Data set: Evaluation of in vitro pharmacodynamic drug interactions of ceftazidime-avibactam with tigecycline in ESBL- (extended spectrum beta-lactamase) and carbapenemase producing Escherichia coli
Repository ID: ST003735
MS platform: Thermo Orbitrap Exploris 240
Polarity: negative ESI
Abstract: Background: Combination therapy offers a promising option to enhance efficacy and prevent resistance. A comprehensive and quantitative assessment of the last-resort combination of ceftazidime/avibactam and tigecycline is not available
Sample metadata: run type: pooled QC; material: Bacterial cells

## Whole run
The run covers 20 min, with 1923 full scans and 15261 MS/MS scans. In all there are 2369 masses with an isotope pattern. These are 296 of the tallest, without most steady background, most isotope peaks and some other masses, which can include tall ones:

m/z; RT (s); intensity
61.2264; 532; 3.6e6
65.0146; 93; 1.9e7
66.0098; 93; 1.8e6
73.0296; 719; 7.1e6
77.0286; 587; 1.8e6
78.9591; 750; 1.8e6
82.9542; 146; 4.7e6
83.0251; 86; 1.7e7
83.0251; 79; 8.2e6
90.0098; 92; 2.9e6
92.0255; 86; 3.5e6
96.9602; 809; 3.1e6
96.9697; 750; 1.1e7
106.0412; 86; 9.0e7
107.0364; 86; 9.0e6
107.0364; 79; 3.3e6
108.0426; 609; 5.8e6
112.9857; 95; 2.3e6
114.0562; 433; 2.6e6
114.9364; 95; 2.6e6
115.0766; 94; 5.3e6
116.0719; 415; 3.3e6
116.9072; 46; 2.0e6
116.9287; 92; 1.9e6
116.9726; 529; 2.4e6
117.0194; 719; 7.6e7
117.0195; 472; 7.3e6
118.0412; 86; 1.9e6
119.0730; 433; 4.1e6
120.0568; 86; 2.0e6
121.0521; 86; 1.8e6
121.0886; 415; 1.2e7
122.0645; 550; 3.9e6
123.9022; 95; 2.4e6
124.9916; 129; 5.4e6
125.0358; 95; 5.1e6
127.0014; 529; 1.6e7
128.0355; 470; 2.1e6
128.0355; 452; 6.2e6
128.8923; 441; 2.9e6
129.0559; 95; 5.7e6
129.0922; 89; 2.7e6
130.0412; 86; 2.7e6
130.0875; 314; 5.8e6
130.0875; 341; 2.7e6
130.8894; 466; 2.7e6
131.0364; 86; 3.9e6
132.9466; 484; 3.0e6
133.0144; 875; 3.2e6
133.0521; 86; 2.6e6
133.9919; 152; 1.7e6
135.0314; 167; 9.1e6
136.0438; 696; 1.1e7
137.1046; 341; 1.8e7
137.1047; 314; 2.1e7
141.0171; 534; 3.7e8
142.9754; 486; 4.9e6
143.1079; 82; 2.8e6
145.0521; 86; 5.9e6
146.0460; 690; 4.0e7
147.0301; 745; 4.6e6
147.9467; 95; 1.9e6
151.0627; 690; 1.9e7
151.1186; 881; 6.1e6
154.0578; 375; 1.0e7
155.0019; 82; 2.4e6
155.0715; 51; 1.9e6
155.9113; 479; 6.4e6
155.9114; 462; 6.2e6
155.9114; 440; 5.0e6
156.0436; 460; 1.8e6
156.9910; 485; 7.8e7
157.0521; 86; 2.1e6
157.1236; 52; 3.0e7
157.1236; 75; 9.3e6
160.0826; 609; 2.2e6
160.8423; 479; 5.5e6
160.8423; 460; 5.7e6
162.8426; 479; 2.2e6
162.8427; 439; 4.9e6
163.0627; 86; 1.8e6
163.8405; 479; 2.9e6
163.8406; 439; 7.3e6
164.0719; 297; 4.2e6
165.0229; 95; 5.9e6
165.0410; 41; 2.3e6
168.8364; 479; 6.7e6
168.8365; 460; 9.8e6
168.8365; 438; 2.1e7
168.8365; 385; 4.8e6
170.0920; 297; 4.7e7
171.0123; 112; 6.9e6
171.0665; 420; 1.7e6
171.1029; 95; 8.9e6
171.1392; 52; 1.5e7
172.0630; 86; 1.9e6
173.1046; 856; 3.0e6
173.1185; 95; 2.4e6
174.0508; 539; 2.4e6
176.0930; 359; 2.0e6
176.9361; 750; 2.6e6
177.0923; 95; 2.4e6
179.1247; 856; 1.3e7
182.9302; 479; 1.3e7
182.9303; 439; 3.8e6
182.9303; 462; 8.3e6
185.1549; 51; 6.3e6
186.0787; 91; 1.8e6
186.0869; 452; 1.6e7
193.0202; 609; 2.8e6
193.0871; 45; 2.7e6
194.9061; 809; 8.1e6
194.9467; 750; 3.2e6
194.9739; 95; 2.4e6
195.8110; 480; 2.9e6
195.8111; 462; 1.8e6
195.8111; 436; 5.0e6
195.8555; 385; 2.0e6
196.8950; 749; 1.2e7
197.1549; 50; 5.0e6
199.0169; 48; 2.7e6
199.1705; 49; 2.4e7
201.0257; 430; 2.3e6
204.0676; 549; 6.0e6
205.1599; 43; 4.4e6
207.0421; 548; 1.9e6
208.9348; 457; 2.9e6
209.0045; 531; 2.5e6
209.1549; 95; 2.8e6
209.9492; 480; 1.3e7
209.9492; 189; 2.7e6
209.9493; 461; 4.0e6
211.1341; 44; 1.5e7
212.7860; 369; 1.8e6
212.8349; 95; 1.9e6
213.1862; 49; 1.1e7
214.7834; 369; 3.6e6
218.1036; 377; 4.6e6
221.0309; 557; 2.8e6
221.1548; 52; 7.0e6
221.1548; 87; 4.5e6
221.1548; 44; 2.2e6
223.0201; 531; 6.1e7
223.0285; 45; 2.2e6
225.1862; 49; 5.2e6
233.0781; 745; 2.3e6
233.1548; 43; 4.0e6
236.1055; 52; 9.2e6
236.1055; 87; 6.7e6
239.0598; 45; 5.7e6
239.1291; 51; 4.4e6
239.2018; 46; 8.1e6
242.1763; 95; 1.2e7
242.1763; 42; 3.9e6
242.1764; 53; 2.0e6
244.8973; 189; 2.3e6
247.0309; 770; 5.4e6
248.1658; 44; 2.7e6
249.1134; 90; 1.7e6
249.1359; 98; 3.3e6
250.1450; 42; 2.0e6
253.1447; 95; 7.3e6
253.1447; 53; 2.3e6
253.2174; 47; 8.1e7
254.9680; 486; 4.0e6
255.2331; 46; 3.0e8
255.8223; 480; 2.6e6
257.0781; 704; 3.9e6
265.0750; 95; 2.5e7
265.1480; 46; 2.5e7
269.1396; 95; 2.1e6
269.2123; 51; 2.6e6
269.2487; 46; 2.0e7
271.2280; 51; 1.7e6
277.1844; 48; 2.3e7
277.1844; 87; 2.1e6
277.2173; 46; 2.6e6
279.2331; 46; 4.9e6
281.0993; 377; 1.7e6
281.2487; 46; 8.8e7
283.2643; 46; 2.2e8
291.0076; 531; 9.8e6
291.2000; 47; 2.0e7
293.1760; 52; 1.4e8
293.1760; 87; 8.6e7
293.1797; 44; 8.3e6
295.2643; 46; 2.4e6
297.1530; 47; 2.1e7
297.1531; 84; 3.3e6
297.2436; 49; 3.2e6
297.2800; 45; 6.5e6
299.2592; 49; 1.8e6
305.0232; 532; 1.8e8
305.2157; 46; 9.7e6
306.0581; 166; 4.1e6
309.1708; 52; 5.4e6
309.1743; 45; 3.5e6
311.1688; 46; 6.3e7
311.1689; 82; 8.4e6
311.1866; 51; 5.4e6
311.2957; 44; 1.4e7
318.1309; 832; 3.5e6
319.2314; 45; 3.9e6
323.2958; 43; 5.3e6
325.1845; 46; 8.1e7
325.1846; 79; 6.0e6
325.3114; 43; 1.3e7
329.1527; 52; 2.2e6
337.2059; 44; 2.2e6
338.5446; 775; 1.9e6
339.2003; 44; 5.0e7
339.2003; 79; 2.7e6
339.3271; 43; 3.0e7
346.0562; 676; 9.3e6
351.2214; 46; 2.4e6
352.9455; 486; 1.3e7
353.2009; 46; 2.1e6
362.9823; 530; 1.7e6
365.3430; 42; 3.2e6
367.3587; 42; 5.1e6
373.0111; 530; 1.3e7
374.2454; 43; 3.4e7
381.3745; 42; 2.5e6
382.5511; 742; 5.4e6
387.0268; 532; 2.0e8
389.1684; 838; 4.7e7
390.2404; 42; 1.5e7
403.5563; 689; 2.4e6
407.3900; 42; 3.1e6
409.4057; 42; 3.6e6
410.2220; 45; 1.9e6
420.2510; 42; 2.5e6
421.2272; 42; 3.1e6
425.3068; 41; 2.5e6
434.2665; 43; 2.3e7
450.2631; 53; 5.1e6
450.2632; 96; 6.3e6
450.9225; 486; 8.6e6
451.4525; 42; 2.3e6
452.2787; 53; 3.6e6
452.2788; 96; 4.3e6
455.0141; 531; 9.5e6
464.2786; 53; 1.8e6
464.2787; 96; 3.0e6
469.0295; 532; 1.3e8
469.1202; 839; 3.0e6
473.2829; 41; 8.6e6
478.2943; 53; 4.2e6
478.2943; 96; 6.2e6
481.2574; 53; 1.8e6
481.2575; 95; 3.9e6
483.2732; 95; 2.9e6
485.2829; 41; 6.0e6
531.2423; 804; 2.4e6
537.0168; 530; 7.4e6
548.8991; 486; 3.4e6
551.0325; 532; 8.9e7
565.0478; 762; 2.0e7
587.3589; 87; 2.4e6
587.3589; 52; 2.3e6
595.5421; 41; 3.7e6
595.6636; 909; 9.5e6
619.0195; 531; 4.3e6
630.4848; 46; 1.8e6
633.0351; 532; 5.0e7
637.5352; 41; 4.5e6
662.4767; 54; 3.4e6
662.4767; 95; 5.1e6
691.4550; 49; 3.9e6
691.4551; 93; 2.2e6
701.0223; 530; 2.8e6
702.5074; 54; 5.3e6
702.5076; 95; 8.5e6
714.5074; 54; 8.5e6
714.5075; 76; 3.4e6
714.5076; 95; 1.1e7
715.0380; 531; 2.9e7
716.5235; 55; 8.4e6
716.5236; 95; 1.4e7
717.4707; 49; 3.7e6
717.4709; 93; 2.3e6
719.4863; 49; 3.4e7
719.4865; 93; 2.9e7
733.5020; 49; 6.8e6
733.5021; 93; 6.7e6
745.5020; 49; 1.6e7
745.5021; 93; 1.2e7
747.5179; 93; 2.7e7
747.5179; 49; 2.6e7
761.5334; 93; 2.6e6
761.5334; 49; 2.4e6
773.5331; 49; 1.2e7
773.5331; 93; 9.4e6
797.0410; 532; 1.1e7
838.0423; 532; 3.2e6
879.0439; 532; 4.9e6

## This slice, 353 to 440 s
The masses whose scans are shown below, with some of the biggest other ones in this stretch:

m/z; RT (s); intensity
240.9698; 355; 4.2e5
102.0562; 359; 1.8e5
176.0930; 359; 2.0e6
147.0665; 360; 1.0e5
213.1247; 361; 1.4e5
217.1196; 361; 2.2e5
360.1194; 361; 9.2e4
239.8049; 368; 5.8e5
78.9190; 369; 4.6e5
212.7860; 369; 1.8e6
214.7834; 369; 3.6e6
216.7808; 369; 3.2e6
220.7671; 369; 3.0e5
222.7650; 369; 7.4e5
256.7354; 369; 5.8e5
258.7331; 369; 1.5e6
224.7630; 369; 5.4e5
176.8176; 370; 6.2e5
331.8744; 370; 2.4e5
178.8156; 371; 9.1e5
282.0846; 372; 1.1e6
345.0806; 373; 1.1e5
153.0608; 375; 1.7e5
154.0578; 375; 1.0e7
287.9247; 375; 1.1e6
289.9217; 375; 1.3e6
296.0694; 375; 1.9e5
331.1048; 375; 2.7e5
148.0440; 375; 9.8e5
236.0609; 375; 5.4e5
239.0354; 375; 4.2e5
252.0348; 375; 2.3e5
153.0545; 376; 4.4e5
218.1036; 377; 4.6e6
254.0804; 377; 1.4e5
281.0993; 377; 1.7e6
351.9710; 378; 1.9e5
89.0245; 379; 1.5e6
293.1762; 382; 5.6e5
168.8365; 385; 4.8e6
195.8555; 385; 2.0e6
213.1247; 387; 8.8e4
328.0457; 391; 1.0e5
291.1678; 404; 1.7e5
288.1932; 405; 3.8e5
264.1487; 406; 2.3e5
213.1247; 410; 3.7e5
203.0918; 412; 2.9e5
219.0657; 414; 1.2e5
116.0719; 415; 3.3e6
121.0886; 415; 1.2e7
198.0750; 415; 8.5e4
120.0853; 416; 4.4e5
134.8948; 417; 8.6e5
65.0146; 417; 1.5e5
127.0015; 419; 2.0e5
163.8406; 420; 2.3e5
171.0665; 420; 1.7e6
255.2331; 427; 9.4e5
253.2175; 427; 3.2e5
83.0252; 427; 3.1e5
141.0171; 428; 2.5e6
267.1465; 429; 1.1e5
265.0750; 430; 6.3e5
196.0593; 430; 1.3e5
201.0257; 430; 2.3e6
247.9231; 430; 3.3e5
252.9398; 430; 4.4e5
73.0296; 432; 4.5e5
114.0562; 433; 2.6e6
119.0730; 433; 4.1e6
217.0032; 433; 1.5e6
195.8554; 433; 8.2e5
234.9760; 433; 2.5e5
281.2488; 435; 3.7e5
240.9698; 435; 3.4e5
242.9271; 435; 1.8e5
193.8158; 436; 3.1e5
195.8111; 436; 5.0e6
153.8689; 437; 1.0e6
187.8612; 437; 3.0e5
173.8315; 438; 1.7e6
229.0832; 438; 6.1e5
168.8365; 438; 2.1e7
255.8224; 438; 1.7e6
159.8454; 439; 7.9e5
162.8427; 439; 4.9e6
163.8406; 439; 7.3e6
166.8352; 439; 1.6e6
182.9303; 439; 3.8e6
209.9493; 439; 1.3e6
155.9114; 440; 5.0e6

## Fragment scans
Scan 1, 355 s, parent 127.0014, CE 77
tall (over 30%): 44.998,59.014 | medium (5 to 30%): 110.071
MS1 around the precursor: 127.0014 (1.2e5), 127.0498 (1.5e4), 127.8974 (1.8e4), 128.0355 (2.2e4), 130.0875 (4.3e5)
Probably not a sample metabolite as such: salt cluster ion, C3H4O4Na-. A better scan would help confirm this. Estimated probability 0.95.

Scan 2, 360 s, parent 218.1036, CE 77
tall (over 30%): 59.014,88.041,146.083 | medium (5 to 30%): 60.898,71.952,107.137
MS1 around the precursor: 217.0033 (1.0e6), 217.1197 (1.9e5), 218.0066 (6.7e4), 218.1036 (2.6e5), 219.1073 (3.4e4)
[M-H]- of C9H17NO5, probably pantothenic acid, CC(C)(CO)C(O)C(=O)NCCC(=O)O. Estimated probability 0.88.
Assigned peaks: 146.083 C6H12NO3- (*NC(=O)C(O)C(C)(C)CO); 88.041 C3H6NO2- loss of C6H10O3; 59.014 C2H3O2- acetate or sugar cross-ring ion
Possible structures for C9H17NO5 [M-H]- (probability): pantothenic acid, CC(C)(CO)C(O)C(=O)NCCC(=O)O: 0.88; other: 0.12

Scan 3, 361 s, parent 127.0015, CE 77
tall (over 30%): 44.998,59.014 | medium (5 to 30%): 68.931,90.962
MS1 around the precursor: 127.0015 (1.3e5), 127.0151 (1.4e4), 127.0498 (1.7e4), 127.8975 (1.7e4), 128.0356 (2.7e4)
Probably not a sample metabolite as such: salt cluster ion, C3H4O4Na-. A better scan would help confirm this. Estimated probability 0.95.

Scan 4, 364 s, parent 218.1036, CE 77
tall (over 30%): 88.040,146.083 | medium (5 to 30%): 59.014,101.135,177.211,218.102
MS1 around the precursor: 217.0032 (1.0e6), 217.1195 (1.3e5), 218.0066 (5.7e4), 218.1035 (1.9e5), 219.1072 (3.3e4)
[M-H]- of C9H17NO5, probably pantothenic acid, CC(C)(CO)C(O)C(=O)NCCC(=O)O. Estimated probability 0.88.
Assigned peaks: 218.102 C9H16NO5- precursor; 146.083 C6H12NO3- (*NC(=O)C(O)C(C)(C)CO); 88.040 C3H6NO2- loss of C6H10O3; 59.014 C2H3O2- acetate or sugar cross-ring ion
Possible structures for C9H17NO5 [M-H]- (probability): pantothenic acid, CC(C)(CO)C(O)C(=O)NCCC(=O)O: 0.88; other: 0.12

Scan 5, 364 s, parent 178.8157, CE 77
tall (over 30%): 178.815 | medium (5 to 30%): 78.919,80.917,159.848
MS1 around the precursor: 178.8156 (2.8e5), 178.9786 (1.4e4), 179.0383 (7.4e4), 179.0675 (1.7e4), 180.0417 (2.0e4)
Reads as inorganic or metal-containing ion. A better scan would help confirm this. Estimated probability 0.75.

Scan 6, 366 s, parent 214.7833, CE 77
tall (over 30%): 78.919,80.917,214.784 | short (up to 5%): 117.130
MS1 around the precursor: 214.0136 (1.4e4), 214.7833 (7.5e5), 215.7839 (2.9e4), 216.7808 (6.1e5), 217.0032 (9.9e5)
Reads as inorganic or metal-containing ion. A better scan would help confirm this. Estimated probability 0.78.

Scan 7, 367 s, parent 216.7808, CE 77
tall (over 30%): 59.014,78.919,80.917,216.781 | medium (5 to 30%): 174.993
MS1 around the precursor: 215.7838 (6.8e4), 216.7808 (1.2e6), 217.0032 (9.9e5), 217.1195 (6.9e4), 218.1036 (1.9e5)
Reads as inorganic or metal-containing ion. Estimated probability 0.80.

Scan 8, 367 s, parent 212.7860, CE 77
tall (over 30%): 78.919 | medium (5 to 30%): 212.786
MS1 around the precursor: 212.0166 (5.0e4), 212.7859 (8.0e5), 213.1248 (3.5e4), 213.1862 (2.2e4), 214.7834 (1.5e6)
Reads as inorganic or metal-containing ion. Estimated probability 0.65.

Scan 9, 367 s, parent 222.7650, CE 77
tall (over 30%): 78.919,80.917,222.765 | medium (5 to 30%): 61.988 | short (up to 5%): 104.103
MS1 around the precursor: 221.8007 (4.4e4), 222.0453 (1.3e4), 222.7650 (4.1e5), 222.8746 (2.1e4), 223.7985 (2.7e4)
Reads as inorganic or metal-containing ion. A better scan would help confirm this. Estimated probability 0.78.

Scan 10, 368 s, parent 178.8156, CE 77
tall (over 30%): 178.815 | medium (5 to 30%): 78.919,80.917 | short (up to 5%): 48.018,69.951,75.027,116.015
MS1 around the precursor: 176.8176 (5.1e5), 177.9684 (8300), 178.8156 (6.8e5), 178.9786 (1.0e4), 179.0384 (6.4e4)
Reads as inorganic or metal-containing ion. A better scan would help confirm this. Estimated probability 0.73.

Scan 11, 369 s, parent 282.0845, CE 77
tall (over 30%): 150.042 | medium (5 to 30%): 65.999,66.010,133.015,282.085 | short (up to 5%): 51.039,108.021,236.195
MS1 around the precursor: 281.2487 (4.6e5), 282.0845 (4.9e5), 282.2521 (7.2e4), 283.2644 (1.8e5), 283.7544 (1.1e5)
[M-H]- of C10H13N5O5, probably Guanosine, Nc1nc2c(ncn2C2OC(CO)C(O)C2O)c(=O)[nH]1. Estimated probability 0.83.
Assigned peaks: 282.085 C10H12N5O5- precursor; 150.042 C5H4N5O- (*n1cnc2c(=O)[nH]c(N)nc21); 108.021 C4H2N3O- loss of C6H10N2O4; 65.999 C3NO-
Possible structures for C10H13N5O5 [M-H]- (probability): Guanosine, Nc1nc2c(ncn2C2OC(CO)C(O)C2O)c(=O)[nH]1: 0.83; other: 0.17

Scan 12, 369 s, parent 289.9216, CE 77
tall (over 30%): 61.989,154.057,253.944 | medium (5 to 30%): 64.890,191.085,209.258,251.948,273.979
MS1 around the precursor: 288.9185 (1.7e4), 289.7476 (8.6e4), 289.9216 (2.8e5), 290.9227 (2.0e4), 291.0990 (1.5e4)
Reads as inorganic or metal-containing ion. A better scan would help confirm this. Estimated probability 0.78.

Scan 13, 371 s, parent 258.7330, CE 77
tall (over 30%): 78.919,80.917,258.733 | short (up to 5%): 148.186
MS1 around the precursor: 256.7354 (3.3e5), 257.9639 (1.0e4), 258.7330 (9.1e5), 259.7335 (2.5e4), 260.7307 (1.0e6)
Reads as inorganic or metal-containing ion. A better scan would help confirm this. Estimated probability 0.78.

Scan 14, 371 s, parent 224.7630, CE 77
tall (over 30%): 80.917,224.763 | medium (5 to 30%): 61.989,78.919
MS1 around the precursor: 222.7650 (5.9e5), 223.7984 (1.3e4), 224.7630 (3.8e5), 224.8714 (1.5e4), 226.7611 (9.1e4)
Reads as inorganic or metal-containing ion. Estimated probability 0.80.

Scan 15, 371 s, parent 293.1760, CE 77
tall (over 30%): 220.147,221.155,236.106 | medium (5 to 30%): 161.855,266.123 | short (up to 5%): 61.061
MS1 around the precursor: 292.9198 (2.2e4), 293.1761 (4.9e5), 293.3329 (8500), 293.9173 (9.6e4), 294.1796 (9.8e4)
Ranked ion formulas (unconfirmed): C17H25O4- 0.89. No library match.

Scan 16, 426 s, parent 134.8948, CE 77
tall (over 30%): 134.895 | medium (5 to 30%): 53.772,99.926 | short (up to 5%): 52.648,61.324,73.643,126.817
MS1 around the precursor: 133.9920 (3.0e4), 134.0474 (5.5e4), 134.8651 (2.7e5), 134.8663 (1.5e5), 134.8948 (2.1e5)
Reads as inorganic or metal-containing ion. A better scan would help confirm this. Estimated probability 0.78. The spectrum may be mixed.

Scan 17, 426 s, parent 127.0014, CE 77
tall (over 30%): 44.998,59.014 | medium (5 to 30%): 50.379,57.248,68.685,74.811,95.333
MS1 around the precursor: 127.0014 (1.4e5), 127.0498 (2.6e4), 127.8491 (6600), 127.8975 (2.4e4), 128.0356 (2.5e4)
Probably not a sample metabolite as such: salt cluster ion, C3H4O4Na-. Estimated probability 0.97.

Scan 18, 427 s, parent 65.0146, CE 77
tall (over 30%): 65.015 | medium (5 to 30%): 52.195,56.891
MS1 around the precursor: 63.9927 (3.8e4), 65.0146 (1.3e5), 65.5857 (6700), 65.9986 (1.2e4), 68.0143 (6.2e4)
Best ion formula, uncertain: C3HN2-. A better scan would help confirm this.

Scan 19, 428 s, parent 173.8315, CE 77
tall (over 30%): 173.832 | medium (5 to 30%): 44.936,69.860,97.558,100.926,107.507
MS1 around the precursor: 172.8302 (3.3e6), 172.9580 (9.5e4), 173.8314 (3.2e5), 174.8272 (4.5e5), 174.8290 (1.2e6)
Reads as inorganic or metal-containing ion. A better scan would help confirm this. Estimated probability 0.78.

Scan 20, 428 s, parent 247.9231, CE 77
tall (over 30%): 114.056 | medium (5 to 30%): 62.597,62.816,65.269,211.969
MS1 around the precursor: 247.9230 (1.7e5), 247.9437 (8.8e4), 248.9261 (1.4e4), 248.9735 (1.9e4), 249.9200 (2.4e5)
Reads as inorganic or metal-containing ion. A better scan would help confirm this. Estimated probability 0.78.

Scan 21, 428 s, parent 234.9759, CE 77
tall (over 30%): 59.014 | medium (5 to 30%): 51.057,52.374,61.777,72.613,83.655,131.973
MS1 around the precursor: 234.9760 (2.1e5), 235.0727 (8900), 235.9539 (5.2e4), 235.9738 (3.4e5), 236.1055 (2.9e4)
Reads as inorganic or metal-containing ion. A better scan would help confirm this. Estimated probability 0.78.

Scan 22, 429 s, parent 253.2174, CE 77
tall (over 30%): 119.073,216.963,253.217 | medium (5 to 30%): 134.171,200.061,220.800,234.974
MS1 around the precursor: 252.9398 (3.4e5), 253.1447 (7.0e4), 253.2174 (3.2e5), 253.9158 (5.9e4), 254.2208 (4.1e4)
Best ion formula, uncertain: C16H29O2-. Much of the strong signal is not assigned to this ion. The spectrum may be mixed.

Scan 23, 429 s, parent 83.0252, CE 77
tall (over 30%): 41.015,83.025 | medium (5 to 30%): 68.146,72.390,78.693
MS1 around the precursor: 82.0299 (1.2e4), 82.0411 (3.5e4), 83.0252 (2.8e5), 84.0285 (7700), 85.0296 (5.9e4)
C3H3N2O-; most likely C3H4N2O as [M-H]-. No structure assigned. A better scan would help confirm this. Estimated probability 0.92.
Possible structures for C3H4N2O [M-H]- (probability): N-cyanoacetamide, CC(=O)NC#N: 0.19; other: 0.81

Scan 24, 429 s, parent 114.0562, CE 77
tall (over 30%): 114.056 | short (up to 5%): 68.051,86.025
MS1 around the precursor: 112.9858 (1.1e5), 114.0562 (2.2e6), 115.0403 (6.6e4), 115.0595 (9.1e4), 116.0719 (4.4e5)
Composition C5H8NO2-; not identified further. Estimated probability 1.00. Likely class: Carboxylic acids and derivatives.
Assigned peaks: 114.056 C5H8NO2- precursor; 86.025 C3H4NO2- loss of C2H4; 68.051 C4H6N- loss of CH2O2

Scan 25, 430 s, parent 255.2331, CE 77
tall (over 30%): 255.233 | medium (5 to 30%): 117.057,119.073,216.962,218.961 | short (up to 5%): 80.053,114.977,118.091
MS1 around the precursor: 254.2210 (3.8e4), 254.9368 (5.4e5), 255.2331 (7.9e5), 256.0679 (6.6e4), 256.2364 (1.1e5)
Best ion formula, uncertain: C16H31O2-.

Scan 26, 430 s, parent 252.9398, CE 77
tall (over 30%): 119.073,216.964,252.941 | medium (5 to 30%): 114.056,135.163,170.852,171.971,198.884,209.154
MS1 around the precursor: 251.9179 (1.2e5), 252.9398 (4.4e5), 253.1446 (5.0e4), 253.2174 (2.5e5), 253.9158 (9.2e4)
Losses from the precursor: HCl to 216.964. Formula: undetermined. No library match.

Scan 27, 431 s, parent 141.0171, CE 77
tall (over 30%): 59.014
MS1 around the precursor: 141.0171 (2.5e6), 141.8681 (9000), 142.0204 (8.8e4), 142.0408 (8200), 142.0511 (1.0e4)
Best ion formula, uncertain: C4H6NaO4-. This ion alone may not settle the call. Estimated probability 0.85.
Assigned peaks: 59.014 C2H3O2- loss of C2H3NaO2

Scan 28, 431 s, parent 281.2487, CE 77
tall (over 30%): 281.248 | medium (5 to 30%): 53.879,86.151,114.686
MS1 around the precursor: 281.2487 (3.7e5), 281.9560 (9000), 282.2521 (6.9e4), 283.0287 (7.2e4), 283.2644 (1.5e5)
Composition C18H33O2-; not identified further. A better scan would help confirm this.

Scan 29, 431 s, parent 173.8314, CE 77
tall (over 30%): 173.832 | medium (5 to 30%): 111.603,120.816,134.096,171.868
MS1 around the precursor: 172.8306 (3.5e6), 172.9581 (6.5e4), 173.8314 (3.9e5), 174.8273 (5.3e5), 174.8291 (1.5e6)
Reads as inorganic or metal-containing ion. A better scan would help confirm this. Estimated probability 0.78.

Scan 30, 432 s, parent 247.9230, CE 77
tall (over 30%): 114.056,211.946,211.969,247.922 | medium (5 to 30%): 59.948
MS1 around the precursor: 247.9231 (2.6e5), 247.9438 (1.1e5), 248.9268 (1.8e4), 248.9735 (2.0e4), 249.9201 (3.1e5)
Reads as inorganic or metal-containing ion. A better scan would help confirm this. Estimated probability 0.78.

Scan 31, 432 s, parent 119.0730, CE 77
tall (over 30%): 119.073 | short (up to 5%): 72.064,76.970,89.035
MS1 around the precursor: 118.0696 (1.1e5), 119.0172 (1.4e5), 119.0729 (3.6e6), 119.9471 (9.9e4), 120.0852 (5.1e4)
Reads as inorganic or metal-containing ion. A better scan would help confirm this. Estimated probability 0.78.

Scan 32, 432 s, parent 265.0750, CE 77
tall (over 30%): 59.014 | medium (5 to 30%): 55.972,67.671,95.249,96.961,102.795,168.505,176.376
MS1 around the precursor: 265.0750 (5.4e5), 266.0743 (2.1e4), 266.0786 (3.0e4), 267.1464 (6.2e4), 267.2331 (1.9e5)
C10H17O6S-; most likely C10H18O6S as [M-H]-. No structure assigned. Estimated probability 0.71.
Assigned peaks: 96.961 HO4S- loss of C10H16O2; 59.014 C2H3O2-

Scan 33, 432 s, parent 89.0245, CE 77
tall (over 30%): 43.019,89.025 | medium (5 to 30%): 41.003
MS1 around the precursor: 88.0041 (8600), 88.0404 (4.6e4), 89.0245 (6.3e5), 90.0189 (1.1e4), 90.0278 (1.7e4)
Composition C3H5O3-; not identified further. Estimated probability 1.00.
Assigned peaks: 89.025 C3H5O3- precursor; 43.019 C2H3O- loss of CH2O2; 41.003 C2HO- loss of CH4O2

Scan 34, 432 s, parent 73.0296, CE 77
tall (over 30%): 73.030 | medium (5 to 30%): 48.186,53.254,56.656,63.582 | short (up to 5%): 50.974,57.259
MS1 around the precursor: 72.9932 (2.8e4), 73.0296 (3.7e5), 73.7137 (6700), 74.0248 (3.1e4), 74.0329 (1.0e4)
Composition C3H5O2-; not identified further. A better scan would help confirm this.

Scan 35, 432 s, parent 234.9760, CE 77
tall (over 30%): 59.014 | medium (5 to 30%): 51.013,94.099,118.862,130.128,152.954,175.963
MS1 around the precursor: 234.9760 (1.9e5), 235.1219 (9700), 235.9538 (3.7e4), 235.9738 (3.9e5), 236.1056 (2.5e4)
Reads as inorganic or metal-containing ion. A better scan would help confirm this. Estimated probability 0.78.

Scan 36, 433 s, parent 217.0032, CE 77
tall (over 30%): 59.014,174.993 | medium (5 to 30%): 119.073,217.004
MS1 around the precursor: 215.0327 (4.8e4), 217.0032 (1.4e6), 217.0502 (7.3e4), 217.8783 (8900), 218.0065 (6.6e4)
Losses from the precursor: C2H2O to 174.993. Ranked ion formulas (unconfirmed): C4H11O6P2- 0.43. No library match.

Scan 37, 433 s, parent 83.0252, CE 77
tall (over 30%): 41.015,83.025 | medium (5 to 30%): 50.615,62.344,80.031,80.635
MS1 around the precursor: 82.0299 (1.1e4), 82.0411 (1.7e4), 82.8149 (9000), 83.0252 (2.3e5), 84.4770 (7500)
C3H3N2O-; most likely C3H4N2O as [M-H]-. No structure assigned. A better scan would help confirm this. Estimated probability 0.92.
Possible structures for C3H4N2O [M-H]- (probability): N-cyanoacetamide, CC(=O)NC#N: 0.19; other: 0.81

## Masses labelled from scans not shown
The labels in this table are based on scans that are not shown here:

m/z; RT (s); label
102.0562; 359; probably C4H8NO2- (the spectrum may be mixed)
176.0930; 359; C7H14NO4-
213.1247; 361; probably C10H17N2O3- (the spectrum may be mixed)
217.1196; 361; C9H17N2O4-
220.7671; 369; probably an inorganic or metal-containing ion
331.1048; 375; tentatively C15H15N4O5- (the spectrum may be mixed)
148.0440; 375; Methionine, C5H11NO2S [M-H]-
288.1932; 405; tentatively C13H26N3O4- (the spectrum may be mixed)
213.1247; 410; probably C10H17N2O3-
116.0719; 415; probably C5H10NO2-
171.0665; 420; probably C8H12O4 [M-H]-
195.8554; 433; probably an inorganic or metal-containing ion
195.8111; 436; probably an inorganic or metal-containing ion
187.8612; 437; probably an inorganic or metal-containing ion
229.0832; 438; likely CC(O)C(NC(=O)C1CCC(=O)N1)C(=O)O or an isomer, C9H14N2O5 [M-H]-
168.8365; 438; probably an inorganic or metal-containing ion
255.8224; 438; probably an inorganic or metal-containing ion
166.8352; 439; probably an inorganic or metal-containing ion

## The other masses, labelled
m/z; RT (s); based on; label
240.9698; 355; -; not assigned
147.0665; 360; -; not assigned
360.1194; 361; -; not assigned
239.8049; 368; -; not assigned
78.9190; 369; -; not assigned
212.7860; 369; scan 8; probably an inorganic or metal-containing ion
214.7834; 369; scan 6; probably an inorganic or metal-containing ion
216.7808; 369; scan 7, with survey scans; probably an isotope peak of 214.7834
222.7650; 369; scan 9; probably an inorganic or metal-containing ion
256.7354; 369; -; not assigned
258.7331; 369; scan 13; probably an inorganic or metal-containing ion
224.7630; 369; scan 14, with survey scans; probably an isotope peak of 222.7650
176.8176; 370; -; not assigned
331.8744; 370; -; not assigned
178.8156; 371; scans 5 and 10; probably an inorganic or metal-containing ion
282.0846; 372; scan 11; likely Guanosine, C10H13N5O5 [M-H]-
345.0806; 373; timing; probably [M+NO3]- of the molecule that gives 282.0846 (likely Guanosine)
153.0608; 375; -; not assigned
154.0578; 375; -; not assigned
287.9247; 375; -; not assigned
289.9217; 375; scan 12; probably an inorganic or metal-containing ion
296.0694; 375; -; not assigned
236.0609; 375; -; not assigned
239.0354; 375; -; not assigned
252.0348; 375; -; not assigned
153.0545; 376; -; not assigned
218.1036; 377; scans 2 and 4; likely pantothenic acid, C9H17NO5 [M-H]-
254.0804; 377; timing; probably [M+Cl]- of the molecule that gives 218.1036 (likely pantothenic acid)
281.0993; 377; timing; probably [M+NO3]- of the molecule that gives 218.1036 (likely pantothenic acid)
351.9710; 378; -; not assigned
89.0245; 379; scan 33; C3H5O3-
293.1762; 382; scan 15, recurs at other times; not assigned (perhaps background, or a peak's tail)
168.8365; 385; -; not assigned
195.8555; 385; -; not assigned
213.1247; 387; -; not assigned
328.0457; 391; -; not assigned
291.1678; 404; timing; probably [M+NO3]- of the molecule that gives 288.1932 (tentatively C11H23N3O2)
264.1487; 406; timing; probably [M+Cl]- of the molecule that gives 288.1932 (tentatively C11H23N3O2)
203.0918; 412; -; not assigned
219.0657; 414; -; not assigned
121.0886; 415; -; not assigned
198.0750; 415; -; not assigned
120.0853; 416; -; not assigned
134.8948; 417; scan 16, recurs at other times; probably an inorganic or metal-containing ion (perhaps background, or a peak's tail)
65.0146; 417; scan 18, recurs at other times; tentatively C3HN2- (perhaps background, or a peak's tail)
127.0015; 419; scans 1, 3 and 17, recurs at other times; probably a salt cluster ion (perhaps background, or a peak's tail)
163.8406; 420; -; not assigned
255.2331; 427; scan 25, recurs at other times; tentatively C16H31O2- (perhaps background, or a peak's tail)
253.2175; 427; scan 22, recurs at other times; tentatively C16H29O2- (the spectrum may be mixed) (perhaps background, or a peak's tail)
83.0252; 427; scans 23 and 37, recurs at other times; probably C3H4N2O [M-H]- (perhaps background, or a peak's tail)
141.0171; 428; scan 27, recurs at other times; tentatively C4H6NaO4- (perhaps background, or a peak's tail)
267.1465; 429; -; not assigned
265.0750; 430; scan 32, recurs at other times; probably C10H18O6S [M-H]- (perhaps background, or a peak's tail)
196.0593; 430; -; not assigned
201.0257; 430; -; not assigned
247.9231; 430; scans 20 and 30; probably an inorganic or metal-containing ion
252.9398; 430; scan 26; not assigned
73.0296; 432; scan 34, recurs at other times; probably C3H5O2- (perhaps background, or a peak's tail)
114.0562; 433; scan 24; C5H8NO2-
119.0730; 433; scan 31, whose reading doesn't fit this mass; not assigned
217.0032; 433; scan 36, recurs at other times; not assigned (perhaps background, or a peak's tail)
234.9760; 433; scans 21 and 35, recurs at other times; probably an inorganic or metal-containing ion (perhaps background, or a peak's tail)
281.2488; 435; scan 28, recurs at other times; probably C18H33O2- (perhaps background, or a peak's tail)
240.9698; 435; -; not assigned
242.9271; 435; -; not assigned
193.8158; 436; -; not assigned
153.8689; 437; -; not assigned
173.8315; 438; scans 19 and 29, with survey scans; probably an isotope peak of 170.8335
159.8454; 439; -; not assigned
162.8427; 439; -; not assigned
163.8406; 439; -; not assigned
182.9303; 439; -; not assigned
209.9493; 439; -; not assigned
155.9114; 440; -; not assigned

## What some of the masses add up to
- At 372 s, 2 masses probably come from one molecule, likely Guanosine (C10H13N5O5): 282.0846 [M-H]- and 345.0806 [M+NO3]-.
- At 377 s, 3 masses probably come from one molecule, likely pantothenic acid (C9H17NO5): 218.1036 [M-H]-, 254.0804 [M+Cl]- and 281.0993 [M+NO3]-.
- At 405 s, 3 masses probably come from one molecule, C11H23N3O2: 288.1932 [M+CH3COO]-, 264.1487 [M+Cl]- and 291.1678 [M+NO3]-.